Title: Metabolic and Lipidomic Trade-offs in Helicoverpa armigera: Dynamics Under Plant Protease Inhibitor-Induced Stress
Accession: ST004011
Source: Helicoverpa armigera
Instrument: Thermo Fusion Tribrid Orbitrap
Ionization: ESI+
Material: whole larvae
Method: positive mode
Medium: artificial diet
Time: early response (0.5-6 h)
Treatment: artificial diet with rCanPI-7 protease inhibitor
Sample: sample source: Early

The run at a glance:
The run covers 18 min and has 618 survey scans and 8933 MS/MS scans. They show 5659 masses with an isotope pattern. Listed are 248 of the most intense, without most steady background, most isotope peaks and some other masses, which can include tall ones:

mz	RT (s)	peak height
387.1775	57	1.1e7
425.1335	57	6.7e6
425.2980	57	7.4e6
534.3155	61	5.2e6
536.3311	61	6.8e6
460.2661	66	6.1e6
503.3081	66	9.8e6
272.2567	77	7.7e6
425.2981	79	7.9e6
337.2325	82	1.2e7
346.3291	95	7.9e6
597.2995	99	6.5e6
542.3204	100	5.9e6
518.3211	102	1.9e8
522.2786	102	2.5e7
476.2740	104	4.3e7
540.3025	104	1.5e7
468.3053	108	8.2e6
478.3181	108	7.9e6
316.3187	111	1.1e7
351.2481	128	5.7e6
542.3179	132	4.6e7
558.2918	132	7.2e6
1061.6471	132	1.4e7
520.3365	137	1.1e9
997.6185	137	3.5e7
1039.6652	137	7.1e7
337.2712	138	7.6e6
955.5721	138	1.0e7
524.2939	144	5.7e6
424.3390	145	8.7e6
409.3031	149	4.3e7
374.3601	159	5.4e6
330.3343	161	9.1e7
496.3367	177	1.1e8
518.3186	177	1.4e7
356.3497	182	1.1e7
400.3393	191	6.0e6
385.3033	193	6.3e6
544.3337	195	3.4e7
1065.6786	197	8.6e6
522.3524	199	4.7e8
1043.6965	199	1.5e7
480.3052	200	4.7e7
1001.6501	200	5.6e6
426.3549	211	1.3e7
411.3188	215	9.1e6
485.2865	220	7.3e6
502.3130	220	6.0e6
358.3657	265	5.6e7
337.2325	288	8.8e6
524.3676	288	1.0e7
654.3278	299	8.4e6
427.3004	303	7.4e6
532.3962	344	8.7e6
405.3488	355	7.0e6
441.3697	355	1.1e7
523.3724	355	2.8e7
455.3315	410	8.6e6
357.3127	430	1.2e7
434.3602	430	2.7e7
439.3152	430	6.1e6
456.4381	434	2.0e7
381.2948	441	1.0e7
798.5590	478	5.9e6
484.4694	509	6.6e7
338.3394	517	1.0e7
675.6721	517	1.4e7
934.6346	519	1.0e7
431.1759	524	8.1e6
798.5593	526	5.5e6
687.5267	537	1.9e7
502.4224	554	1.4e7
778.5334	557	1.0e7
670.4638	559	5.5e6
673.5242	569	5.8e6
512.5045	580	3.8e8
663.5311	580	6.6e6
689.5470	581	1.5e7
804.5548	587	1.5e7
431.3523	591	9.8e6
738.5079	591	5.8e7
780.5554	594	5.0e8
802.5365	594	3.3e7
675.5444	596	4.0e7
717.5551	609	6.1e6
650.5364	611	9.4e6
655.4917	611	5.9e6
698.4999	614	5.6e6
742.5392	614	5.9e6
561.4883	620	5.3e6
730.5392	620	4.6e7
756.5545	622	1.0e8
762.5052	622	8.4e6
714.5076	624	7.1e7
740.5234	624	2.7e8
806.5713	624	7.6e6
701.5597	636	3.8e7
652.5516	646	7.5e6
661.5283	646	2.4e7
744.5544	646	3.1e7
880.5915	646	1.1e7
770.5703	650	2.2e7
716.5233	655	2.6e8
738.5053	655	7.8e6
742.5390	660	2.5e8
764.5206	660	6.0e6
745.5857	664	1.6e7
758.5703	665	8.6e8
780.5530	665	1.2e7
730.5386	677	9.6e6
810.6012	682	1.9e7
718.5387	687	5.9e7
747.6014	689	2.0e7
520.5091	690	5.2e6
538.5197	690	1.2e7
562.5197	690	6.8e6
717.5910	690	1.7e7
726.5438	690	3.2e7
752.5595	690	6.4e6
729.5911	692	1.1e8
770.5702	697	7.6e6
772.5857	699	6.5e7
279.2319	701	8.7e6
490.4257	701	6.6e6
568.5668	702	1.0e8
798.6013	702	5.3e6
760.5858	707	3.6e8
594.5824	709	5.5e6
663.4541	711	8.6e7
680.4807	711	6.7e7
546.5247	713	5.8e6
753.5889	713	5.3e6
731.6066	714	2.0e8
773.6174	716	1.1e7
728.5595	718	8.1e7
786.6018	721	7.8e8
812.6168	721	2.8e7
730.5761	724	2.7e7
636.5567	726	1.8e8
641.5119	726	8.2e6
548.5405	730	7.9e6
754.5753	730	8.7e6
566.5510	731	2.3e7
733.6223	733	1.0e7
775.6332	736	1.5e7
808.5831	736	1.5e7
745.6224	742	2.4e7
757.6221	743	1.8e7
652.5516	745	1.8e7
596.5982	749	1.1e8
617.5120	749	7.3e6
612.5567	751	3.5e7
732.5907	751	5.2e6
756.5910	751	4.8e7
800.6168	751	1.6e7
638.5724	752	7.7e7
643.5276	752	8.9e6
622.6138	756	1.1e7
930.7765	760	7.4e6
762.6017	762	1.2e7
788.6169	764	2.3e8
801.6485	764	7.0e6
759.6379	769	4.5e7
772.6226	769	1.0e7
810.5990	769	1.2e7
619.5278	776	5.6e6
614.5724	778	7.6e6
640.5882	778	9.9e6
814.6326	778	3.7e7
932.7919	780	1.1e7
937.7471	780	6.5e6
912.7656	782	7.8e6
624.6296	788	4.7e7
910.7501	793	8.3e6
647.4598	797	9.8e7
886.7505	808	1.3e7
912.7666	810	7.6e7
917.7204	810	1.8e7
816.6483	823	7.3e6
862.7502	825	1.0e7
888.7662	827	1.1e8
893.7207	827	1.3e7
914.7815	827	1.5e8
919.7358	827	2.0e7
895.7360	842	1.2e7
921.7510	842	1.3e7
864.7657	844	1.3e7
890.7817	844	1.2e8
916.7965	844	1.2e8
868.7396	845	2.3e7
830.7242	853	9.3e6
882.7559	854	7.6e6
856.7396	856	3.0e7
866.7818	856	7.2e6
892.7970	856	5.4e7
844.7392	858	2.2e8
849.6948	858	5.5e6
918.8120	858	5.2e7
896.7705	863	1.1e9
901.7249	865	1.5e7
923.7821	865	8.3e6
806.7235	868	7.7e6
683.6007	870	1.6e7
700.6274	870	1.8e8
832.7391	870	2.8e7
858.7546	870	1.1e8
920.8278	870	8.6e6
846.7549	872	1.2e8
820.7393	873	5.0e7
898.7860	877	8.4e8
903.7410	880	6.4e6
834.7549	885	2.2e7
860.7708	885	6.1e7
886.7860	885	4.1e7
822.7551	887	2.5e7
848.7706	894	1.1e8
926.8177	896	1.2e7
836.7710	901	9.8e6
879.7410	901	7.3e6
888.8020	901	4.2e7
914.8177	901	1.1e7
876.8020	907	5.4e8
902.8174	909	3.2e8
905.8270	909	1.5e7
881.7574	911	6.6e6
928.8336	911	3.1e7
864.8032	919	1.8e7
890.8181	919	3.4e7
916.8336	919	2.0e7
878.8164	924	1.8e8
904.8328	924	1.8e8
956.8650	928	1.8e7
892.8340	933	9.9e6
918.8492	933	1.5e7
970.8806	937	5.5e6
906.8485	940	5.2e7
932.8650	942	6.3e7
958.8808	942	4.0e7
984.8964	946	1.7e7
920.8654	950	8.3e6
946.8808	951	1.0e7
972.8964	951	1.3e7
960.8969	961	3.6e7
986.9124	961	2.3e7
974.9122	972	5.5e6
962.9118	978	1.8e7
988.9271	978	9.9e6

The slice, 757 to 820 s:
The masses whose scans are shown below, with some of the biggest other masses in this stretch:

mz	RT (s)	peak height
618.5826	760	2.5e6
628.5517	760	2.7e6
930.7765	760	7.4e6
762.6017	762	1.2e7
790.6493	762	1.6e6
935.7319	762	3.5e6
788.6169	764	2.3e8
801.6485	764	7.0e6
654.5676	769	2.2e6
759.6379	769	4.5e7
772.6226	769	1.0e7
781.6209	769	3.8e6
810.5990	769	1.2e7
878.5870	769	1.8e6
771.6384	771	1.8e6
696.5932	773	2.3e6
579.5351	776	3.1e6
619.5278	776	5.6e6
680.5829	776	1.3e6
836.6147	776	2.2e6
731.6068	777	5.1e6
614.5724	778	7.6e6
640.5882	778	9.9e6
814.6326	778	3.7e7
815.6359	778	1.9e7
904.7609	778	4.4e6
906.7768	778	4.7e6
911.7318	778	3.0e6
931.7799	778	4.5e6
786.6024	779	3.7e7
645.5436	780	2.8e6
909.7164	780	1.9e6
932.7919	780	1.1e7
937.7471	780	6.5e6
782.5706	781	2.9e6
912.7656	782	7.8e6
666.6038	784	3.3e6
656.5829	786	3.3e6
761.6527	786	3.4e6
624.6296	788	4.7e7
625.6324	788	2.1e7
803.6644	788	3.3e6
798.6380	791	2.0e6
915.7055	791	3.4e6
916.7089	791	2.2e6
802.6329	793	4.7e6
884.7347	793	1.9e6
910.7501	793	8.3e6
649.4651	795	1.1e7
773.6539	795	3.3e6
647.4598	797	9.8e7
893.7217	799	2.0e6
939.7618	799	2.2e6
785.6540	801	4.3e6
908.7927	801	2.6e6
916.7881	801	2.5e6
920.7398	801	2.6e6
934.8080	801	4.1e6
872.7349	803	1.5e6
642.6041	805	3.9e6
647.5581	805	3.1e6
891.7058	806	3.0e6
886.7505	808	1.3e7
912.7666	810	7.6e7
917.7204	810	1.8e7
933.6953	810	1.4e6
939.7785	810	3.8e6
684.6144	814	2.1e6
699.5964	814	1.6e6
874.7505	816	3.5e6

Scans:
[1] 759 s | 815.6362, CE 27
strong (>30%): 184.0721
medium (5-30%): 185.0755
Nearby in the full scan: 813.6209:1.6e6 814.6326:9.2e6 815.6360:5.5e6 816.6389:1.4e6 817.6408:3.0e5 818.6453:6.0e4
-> Probably PC 38:2, C46H88NO8P, as [M+H]+. The selected precursor is its M+1 isotope peak.

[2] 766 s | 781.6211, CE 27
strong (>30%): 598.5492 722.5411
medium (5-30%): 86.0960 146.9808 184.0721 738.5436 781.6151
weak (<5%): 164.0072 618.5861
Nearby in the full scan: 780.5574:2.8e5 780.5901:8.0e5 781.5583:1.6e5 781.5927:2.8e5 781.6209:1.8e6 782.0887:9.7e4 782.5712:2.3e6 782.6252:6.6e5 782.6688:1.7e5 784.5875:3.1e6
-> Likely formula C43H87N2O6P ([M+Na]+, ion C43H87N2NaO6P+). Class: Sphingolipids.
Assigned peaks:
  m/z 86.0960 C5H12N+
  m/z 146.9808 C2H5NaO4P+
  m/z 722.5411 C40H78NNaO6P+
  m/z 781.6151 C43H87N2NaO6P+ precursor

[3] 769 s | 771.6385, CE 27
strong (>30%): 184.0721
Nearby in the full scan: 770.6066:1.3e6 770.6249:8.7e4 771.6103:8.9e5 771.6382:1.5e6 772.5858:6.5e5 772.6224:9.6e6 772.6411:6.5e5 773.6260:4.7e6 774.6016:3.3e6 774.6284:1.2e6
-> SM 39:2;O2, C44H87N2O6P, [M+H]+; sphingomyelin by its class-specific fragments. Sum composition; the individual chains are not resolved.
Assigned peaks:
  m/z 184.0721 C5H15NO4P+

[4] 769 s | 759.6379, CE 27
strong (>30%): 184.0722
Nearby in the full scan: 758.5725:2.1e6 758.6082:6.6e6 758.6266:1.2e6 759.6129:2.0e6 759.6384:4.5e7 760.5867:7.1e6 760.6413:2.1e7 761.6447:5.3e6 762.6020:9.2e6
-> Elutes with scan 2, and the two masses fit one molecule, C43H87N2O6P, as [M+Na]+ there and [M+H]+ here. That would make the ion C43H88N2O6P+.
Assigned peaks:
  m/z 184.0722 C5H15NO4P+

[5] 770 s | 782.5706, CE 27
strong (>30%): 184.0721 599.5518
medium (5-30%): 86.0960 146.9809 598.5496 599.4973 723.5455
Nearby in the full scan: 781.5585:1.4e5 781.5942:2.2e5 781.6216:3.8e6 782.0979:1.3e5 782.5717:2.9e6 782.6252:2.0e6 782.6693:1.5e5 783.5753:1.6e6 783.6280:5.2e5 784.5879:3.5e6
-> The ion is C42H82NNaO8P+. This ion alone may not settle the call.
Assigned peaks:
  m/z 86.0960 C5H12N+
  m/z 146.9809 C2H5NaO4P+
  m/z 599.5518 C37H76O3P+

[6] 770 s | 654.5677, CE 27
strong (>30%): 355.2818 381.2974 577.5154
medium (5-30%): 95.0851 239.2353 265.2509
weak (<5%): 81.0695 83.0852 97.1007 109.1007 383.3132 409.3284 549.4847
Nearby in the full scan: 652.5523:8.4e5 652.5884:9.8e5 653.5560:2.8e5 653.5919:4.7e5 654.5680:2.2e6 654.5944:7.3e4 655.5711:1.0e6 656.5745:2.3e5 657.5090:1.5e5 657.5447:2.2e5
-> Likely formula C39H72O6 ([M+NH4]+, ion C39H76NO6+). Class: Glycerolipids.
Assigned peaks:
  m/z 81.0695 C6H9+
  m/z 95.0851 C7H11+
  m/z 109.1007 C8H13+
  m/z 239.2353 C16H31O+
  m/z 265.2509 C18H33O+
  m/z 355.2818 C21H39O4+
  m/z 381.2974 C23H41O4+
  m/z 383.3132 C23H43O4+
  m/z 409.3284 C25H45O4+
  m/z 549.4847 C35H65O4+
  m/z 577.5154 C37H69O4+

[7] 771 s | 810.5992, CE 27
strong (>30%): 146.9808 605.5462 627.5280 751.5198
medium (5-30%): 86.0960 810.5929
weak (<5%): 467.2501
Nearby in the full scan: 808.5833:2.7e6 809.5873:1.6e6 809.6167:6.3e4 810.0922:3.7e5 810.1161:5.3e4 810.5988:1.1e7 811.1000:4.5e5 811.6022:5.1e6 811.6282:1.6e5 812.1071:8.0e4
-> [M+Na]+ of PC 36:1, C44H86NO8P. This ion alone may not settle the call.
Assigned peaks:
  m/z 86.0960 C5H12N+
  m/z 146.9808 C2H5NaO4P+
  m/z 751.5198 C41H77NaO8P+
  m/z 810.5929 C44H86NNaO8P+ precursor

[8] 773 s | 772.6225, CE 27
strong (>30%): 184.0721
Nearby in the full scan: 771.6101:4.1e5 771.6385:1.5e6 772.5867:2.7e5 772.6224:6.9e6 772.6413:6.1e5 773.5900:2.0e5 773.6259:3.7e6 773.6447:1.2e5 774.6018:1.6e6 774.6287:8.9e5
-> [M+H]+ of PC O-36:2, C44H86NO7P.
Assigned peaks:
  m/z 184.0721 C5H15NO4P+

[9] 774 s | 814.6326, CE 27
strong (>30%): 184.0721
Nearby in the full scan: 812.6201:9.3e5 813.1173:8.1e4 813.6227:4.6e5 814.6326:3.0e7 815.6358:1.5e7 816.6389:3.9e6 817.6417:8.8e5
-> Likely formula C46H88NO8P ([M+H]+, ion C46H89NO8P+). Class: Glycerophospholipids.
Assigned peaks:
  m/z 184.0721 C5H15NO4P+

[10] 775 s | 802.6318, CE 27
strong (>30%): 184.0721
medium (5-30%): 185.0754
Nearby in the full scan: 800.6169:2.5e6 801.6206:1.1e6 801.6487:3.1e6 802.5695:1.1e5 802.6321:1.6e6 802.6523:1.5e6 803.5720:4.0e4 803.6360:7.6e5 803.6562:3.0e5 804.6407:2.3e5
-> [M+H]+ of PC 37:1, C45H88NO8P.
Assigned peaks:
  m/z 184.0721 C5H15NO4P+

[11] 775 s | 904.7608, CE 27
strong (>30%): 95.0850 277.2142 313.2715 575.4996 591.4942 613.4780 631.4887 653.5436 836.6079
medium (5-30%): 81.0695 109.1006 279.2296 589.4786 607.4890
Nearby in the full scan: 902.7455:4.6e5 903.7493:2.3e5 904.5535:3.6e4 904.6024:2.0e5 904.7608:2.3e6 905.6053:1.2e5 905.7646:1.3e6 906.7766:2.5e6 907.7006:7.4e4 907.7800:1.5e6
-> Best ion formula, uncertain: C55H102NO8+.
Assigned peaks:
  m/z 81.0695 C6H9+
  m/z 95.0850 C7H11+
  m/z 109.1006 C8H13+
  m/z 277.2142 C18H29O2+
  m/z 279.2296 C18H31O2+
  m/z 313.2715 C19H37O3+
  m/z 575.4996 C37H67O4+
  m/z 589.4786 C37H65O5+
  m/z 591.4942 C37H67O5+
  m/z 607.4890 C37H67O6+
  m/z 631.4887 C39H67O6+

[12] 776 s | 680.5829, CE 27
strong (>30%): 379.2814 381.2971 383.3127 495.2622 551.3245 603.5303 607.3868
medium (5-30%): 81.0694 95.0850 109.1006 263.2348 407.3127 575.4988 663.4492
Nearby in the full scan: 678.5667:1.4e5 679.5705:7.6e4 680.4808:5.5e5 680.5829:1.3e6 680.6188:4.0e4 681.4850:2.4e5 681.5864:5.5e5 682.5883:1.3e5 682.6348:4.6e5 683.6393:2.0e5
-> Likely formula C41H74O6 ([M+NH4]+, ion C41H78NO6+). Class: Glycerolipids.
Assigned peaks:
  m/z 81.0694 C6H9+
  m/z 95.0850 C7H11+
  m/z 109.1006 C8H13+
  m/z 263.2348 C18H31O+
  m/z 379.2814 C23H39O4+
  m/z 381.2971 C23H41O4+
  m/z 383.3127 C23H43O4+
  m/z 407.3127 C25H43O4+
  m/z 575.4988 C37H67O4+
  m/z 603.5303 C39H71O4+

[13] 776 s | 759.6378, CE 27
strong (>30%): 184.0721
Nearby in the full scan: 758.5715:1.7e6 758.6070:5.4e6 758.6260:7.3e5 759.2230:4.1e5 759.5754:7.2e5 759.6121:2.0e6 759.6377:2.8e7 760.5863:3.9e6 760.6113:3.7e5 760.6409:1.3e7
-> Elutes with scan 2, and the two masses fit one molecule, C43H87N2O6P, as [M+Na]+ there and [M+H]+ here. Level 3: SM 38:1;O2 | C43H87N2O6P | [M+H]+. Only the total of carbons and double bonds is known.
Assigned peaks:
  m/z 184.0721 C5H15NO4P+

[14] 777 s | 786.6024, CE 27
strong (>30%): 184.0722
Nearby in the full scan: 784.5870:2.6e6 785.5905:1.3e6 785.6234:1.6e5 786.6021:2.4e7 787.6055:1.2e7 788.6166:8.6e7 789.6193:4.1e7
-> The ion is C44H85NO8P+. Class: Glycerophospholipids.
Assigned peaks:
  m/z 184.0722 C5H15NO4P+

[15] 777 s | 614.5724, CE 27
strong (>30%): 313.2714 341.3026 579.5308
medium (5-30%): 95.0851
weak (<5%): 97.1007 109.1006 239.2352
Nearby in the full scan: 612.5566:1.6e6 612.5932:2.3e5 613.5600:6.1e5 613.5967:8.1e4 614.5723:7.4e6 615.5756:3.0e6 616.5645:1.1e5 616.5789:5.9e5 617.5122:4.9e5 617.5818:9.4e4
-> DG 16:0_18:0, C37H72O5, [M+NH4]+; diacylglycerol by its class-specific fragments.
Assigned peaks:
  m/z 95.0851 C7H11+
  m/z 109.1006 C8H13+
  m/z 239.2352 C16H31O+
  m/z 313.2714 C19H37O3+
  m/z 341.3026 C21H41O3+
  m/z 579.5308 C37H71O4+

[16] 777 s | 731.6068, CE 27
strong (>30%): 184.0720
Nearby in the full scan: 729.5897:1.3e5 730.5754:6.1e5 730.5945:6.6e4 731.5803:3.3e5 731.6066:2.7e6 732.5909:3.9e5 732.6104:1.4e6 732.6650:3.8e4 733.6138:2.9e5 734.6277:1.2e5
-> [M+H]+ of SM 36:1;O2, C41H83N2O6P (rule-based lipid annotation).
Assigned peaks:
  m/z 184.0720 C5H15NO4P+

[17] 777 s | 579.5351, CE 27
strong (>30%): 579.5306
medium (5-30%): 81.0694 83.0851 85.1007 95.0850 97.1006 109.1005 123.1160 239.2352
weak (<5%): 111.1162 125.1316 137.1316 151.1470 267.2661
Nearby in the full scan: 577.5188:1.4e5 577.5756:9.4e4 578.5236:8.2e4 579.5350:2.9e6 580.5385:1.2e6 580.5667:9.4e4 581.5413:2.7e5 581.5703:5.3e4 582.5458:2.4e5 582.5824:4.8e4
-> Appears at about the same time as scan 15, and together they fit one molecule, C37H72O5, as [M+NH4]+ there and [M+H-H2O]+ here. The ion is then C37H71O4+.
Assigned peaks:
  m/z 81.0694 C6H9+
  m/z 83.0851 C6H11+
  m/z 85.1007 C6H13+
  m/z 95.0850 C7H11+
  m/z 97.1006 C7H13+
  m/z 109.1005 C8H13+
  m/z 111.1162 C8H15+
  m/z 123.1160 C9H15+
  m/z 125.1316 C9H17+
  m/z 137.1316 C10H17+
  m/z 151.1470 C11H19+
  m/z 239.2352 C16H31O+
  m/z 267.2661 C18H35O+
  m/z 579.5306 C37H71O4+ precursor

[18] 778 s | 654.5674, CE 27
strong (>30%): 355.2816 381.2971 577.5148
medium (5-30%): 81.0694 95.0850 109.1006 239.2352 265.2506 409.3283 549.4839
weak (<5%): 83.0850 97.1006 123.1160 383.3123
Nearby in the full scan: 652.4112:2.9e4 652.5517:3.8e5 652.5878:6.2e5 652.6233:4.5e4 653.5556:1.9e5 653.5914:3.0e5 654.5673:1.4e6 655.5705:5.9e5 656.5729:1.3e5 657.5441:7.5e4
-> Likely formula C39H72O6 ([M+NH4]+, ion C39H76NO6+). Class: Glycerolipids.
Assigned peaks:
  m/z 81.0694 C6H9+
  m/z 95.0850 C7H11+
  m/z 97.1006 C7H13+
  m/z 109.1006 C8H13+
  m/z 239.2352 C16H31O+
  m/z 265.2506 C18H33O+
  m/z 355.2816 C21H39O4+
  m/z 381.2971 C23H41O4+
  m/z 383.3123 C23H43O4+
  m/z 409.3283 C25H45O4+
  m/z 549.4839 C35H65O4+
  m/z 577.5148 C37H69O4+

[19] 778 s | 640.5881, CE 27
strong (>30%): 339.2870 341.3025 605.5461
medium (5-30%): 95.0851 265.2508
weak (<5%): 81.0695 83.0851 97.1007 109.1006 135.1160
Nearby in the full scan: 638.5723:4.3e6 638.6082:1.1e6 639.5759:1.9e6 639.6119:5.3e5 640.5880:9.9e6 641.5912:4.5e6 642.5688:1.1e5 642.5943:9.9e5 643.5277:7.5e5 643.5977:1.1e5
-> The fragments point to diacylglycerol: DG 18:0_18:1, C39H74O5, [M+NH4]+. Chain lengths come from the fragments; sn-positions and double-bond positions are open.
Assigned peaks:
  m/z 95.0851 C7H11+
  m/z 97.1007 C7H13+
  m/z 109.1006 C8H13+
  m/z 265.2508 C18H33O+
  m/z 339.2870 C21H39O3+
  m/z 341.3025 C21H41O3+
  m/z 605.5461 C39H73O4+

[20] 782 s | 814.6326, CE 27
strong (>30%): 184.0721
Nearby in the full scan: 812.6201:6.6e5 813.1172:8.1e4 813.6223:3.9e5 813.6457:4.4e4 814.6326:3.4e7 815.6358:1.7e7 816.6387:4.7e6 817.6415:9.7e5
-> [M+H]+ of PC 38:2, C46H88NO8P.
Assigned peaks:
  m/z 184.0721 C5H15NO4P+

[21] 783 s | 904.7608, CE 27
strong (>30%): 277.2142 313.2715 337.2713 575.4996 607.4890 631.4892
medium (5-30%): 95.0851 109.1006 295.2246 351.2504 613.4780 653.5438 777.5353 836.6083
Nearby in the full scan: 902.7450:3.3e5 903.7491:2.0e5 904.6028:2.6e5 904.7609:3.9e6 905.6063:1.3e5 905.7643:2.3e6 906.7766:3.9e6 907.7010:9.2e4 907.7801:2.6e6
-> Best ion formula, uncertain: C55H102NO8+.
Assigned peaks:
  m/z 95.0851 C7H11+
  m/z 109.1006 C8H13+
  m/z 277.2142 C18H29O2+
  m/z 295.2246 C18H31O3+
  m/z 313.2715 C19H37O3+
  m/z 337.2713 C21H37O3+
  m/z 351.2504 C21H35O4+
  m/z 575.4996 C37H67O4+
  m/z 607.4890 C37H67O6+
  m/z 631.4892 C39H67O6+

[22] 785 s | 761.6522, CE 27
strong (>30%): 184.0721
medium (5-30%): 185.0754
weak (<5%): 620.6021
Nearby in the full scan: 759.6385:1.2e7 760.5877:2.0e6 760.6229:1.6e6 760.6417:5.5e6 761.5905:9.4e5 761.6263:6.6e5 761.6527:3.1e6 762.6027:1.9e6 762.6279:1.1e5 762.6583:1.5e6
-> Fragments are those of a sphingomyelin. Mass fits SM 38:0;O2, C43H89N2O6P, as [M+H]+. Sum composition; the individual chains are not resolved.
Assigned peaks:
  m/z 184.0721 C5H15NO4P+

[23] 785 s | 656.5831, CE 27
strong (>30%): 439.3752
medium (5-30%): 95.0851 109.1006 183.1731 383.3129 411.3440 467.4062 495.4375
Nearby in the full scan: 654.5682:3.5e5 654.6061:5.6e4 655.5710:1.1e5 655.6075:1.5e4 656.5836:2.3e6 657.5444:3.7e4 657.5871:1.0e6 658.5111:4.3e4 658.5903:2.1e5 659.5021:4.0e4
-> triacylglycerol; TG 36:0; C39H74O6; [M+NH4]+. Sum composition; the individual chains are not resolved.
Assigned peaks:
  m/z 95.0851 C7H11+
  m/z 109.1006 C8H13+
  m/z 183.1731 C12H23O+
  m/z 383.3129 C23H43O4+
  m/z 411.3440 C25H47O4+
  m/z 439.3752 C27H51O4+
  m/z 467.4062 C29H55O4+
  m/z 495.4375 C31H59O4+

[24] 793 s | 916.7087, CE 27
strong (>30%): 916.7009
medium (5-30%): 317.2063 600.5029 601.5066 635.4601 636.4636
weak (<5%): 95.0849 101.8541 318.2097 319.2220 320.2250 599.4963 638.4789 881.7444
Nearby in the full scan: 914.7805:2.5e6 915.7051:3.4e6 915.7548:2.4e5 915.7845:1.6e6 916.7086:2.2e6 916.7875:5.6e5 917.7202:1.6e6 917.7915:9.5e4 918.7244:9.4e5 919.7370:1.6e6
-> Best ion formula, uncertain: C57H96NaO7+.

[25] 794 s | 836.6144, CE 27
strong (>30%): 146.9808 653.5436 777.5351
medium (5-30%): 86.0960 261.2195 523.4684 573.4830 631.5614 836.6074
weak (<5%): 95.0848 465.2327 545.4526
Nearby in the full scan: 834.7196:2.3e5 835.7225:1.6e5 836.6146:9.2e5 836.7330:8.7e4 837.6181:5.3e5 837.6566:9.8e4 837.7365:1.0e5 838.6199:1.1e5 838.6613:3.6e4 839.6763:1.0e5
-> This mass peaks at the same time as that of scan 20, and the two masses fit one molecule, C46H88NO8P, as [M+H]+ there and [M+Na]+ here. Probably PC 38:2, C46H88NO8P, as [M+Na]+. This ion alone may not settle the call.
Assigned peaks:
  m/z 86.0960 C5H12N+
  m/z 146.9808 C2H5NaO4P+
  m/z 777.5351 C43H79NaO8P+
  m/z 836.6074 C46H88NNaO8P+ precursor

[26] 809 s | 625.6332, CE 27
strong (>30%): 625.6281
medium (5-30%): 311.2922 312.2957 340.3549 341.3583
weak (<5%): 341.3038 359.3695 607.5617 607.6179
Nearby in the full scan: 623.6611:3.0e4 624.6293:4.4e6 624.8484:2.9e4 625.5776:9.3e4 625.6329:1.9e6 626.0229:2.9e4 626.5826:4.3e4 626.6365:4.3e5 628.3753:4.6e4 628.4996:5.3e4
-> The ion is C40H82NO3+. The selected precursor is its M+1 isotope peak.

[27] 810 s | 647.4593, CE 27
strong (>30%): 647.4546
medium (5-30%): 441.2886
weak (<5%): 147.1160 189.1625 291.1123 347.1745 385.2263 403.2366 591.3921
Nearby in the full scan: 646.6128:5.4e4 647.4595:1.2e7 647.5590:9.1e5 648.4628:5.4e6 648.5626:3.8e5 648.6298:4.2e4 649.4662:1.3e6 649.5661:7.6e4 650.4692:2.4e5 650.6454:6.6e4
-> Losses from the precursor: C4H8 to 591.3921. Small ions: 147.1160 C11H15+. Candidate ion formulas, none certain: C42H64O3P+ 0.34. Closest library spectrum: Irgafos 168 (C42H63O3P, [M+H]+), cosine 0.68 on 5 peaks; too weak to name it.

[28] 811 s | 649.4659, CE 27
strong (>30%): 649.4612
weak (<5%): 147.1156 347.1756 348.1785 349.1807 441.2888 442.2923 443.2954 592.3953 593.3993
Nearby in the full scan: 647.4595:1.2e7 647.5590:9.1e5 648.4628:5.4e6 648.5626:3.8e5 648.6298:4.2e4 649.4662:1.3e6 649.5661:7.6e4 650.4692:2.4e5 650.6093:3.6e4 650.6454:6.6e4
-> The ion is C42H64O3P+. The selected precursor is its M+2 isotope peak.

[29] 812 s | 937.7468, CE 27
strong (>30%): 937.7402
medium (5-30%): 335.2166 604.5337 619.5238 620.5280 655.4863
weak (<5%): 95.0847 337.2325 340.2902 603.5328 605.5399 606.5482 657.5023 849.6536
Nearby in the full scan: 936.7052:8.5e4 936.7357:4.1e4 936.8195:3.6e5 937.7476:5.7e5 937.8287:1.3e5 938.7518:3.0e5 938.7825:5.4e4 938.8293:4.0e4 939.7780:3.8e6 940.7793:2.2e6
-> Best ion formula, uncertain: C57H102NaO8+.
Assigned peaks:
  m/z 95.0847 C7H11+
  m/z 335.2166 C18H32NaO4+
  m/z 337.2325 C18H34NaO4+
  m/z 849.6536 C52H90NaO7+
  m/z 937.7402 C57H102NaO8+ precursor

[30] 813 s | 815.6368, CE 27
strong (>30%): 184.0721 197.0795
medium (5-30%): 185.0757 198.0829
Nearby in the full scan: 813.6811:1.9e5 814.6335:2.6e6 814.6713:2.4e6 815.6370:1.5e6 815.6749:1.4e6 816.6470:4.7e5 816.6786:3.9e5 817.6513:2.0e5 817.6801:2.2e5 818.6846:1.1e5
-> [M+H]+ of PC 38:2, C46H88NO8P. The selected precursor is its M+1 isotope peak.

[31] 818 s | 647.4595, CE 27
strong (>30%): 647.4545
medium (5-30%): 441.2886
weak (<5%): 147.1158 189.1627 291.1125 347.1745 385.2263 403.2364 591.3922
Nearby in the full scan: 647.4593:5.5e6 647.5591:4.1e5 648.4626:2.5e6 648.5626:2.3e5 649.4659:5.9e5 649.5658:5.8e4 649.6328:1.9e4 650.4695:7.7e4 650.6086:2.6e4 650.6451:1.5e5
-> Losses from the precursor: C4H8 to 591.3922. Small ions: 147.1158 C11H15+. Candidate ion formulas, none certain: C42H64O3P+ 0.34. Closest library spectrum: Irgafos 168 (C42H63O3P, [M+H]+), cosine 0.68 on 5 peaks; too weak to name it.

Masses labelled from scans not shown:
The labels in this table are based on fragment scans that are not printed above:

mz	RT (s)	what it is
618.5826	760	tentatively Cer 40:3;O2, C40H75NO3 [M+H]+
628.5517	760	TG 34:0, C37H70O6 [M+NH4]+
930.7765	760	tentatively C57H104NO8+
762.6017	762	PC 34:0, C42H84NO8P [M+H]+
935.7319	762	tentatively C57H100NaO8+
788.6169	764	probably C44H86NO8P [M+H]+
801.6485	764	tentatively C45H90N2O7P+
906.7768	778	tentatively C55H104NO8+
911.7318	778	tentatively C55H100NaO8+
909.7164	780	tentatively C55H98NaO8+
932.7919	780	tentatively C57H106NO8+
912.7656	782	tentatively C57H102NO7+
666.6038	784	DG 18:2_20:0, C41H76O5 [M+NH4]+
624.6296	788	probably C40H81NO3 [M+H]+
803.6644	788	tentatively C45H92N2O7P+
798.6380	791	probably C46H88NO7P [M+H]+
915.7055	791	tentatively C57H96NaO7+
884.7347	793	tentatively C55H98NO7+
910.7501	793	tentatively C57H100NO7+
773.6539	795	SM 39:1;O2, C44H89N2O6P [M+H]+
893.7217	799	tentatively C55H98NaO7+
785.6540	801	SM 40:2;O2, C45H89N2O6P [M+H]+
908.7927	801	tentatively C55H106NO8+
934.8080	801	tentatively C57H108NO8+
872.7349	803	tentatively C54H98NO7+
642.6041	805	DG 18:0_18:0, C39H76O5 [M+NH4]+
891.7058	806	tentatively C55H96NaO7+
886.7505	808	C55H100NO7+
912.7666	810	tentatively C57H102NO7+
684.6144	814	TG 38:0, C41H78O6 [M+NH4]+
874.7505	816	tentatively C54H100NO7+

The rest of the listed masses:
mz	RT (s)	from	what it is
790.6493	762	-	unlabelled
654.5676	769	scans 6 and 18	probably C39H72O6 [M+NH4]+
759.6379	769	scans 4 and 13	SM 38:1;O2, C43H87N2O6P [M+H]+
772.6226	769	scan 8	PC O-36:2, C44H86NO7P [M+H]+
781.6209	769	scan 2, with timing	probably [M+Na]+ of the molecule that gives 759.6379 (SM 38:1;O2)
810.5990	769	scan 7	likely PC 36:1, C44H86NO8P [M+Na]+
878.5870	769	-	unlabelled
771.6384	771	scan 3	SM 39:2;O2, C44H87N2O6P [M+H]+
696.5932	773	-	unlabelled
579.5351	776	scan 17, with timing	probably [M+H-H2O]+ of the molecule that gives 614.5724 (DG 16:0_18:0)
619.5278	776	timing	probably [M+Na]+ of the molecule that gives 614.5724 (DG 16:0_18:0)
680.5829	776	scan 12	probably C41H74O6 [M+NH4]+
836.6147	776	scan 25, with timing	probably [M+Na]+ of the molecule that gives 814.6326 (PC 38:2)
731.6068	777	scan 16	SM 36:1;O2, C41H83N2O6P [M+H]+
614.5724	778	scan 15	DG 16:0_18:0, C37H72O5 [M+NH4]+
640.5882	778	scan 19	DG 18:0_18:1, C39H74O5 [M+NH4]+
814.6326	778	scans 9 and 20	PC 38:2, C46H88NO8P [M+H]+
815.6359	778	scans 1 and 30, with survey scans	probably an isotope peak of 814.6326
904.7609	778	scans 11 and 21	tentatively C55H102NO8+
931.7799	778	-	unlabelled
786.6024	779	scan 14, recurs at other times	C44H85NO8P+ (perhaps background, or a peak's tail)
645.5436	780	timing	probably [M+Na]+ of the molecule that gives 640.5882 (DG 18:0_18:1)
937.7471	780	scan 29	tentatively C57H102NaO8+
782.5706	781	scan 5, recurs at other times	probably C42H82NNaO8P+ (perhaps background, or a peak's tail)
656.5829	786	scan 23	TG 36:0, C39H74O6 [M+NH4]+
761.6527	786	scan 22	SM 38:0;O2, C43H89N2O6P [M+H]+
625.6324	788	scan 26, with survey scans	probably an isotope peak of 624.6296
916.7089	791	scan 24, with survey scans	probably an isotope peak of 915.7055
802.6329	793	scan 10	PC 37:1, C45H88NO8P [M+H]+
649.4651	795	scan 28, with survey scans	probably an isotope peak of 647.4598
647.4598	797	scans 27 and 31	unlabelled
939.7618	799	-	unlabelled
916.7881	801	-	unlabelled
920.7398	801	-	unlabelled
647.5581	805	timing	probably [M+Na]+ of the molecule that gives 642.6041 (DG 18:0_18:0)
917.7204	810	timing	probably [M+Na]+ of the molecule that gives 912.7666 (tentatively C57H98O7)
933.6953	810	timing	probably [M+K]+ of the molecule that gives 912.7666 (tentatively C57H98O7)
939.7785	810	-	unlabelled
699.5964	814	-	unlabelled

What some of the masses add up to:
- At 769 s, 2 masses probably come from one molecule, SM 38:1;O2 (C43H87N2O6P): 759.6379 [M+H]+ and 781.6209 [M+Na]+.
- At 778 s, 2 masses probably come from one molecule, PC 38:2 (C46H88NO8P): 814.6326 [M+H]+ and 836.6147 [M+Na]+.
- At 778 s, 2 masses probably come from one molecule, DG 18:0_18:1 (C39H74O5): 640.5882 [M+NH4]+ and 645.5436 [M+Na]+.
- At 778 s, 3 masses probably come from one molecule, DG 16:0_18:0 (C37H72O5): 614.5724 [M+NH4]+, 619.5278 [M+Na]+ and 579.5351 [M+H-H2O]+.
- At 805 s, 2 masses probably come from one molecule, DG 18:0_18:0 (C39H76O5): 642.6041 [M+NH4]+ and 647.5581 [M+Na]+.
- At 810 s, 3 masses probably come from one molecule, C57H98O7: 912.7666 [M+NH4]+, 917.7204 [M+Na]+ and 933.6953 [M+K]+.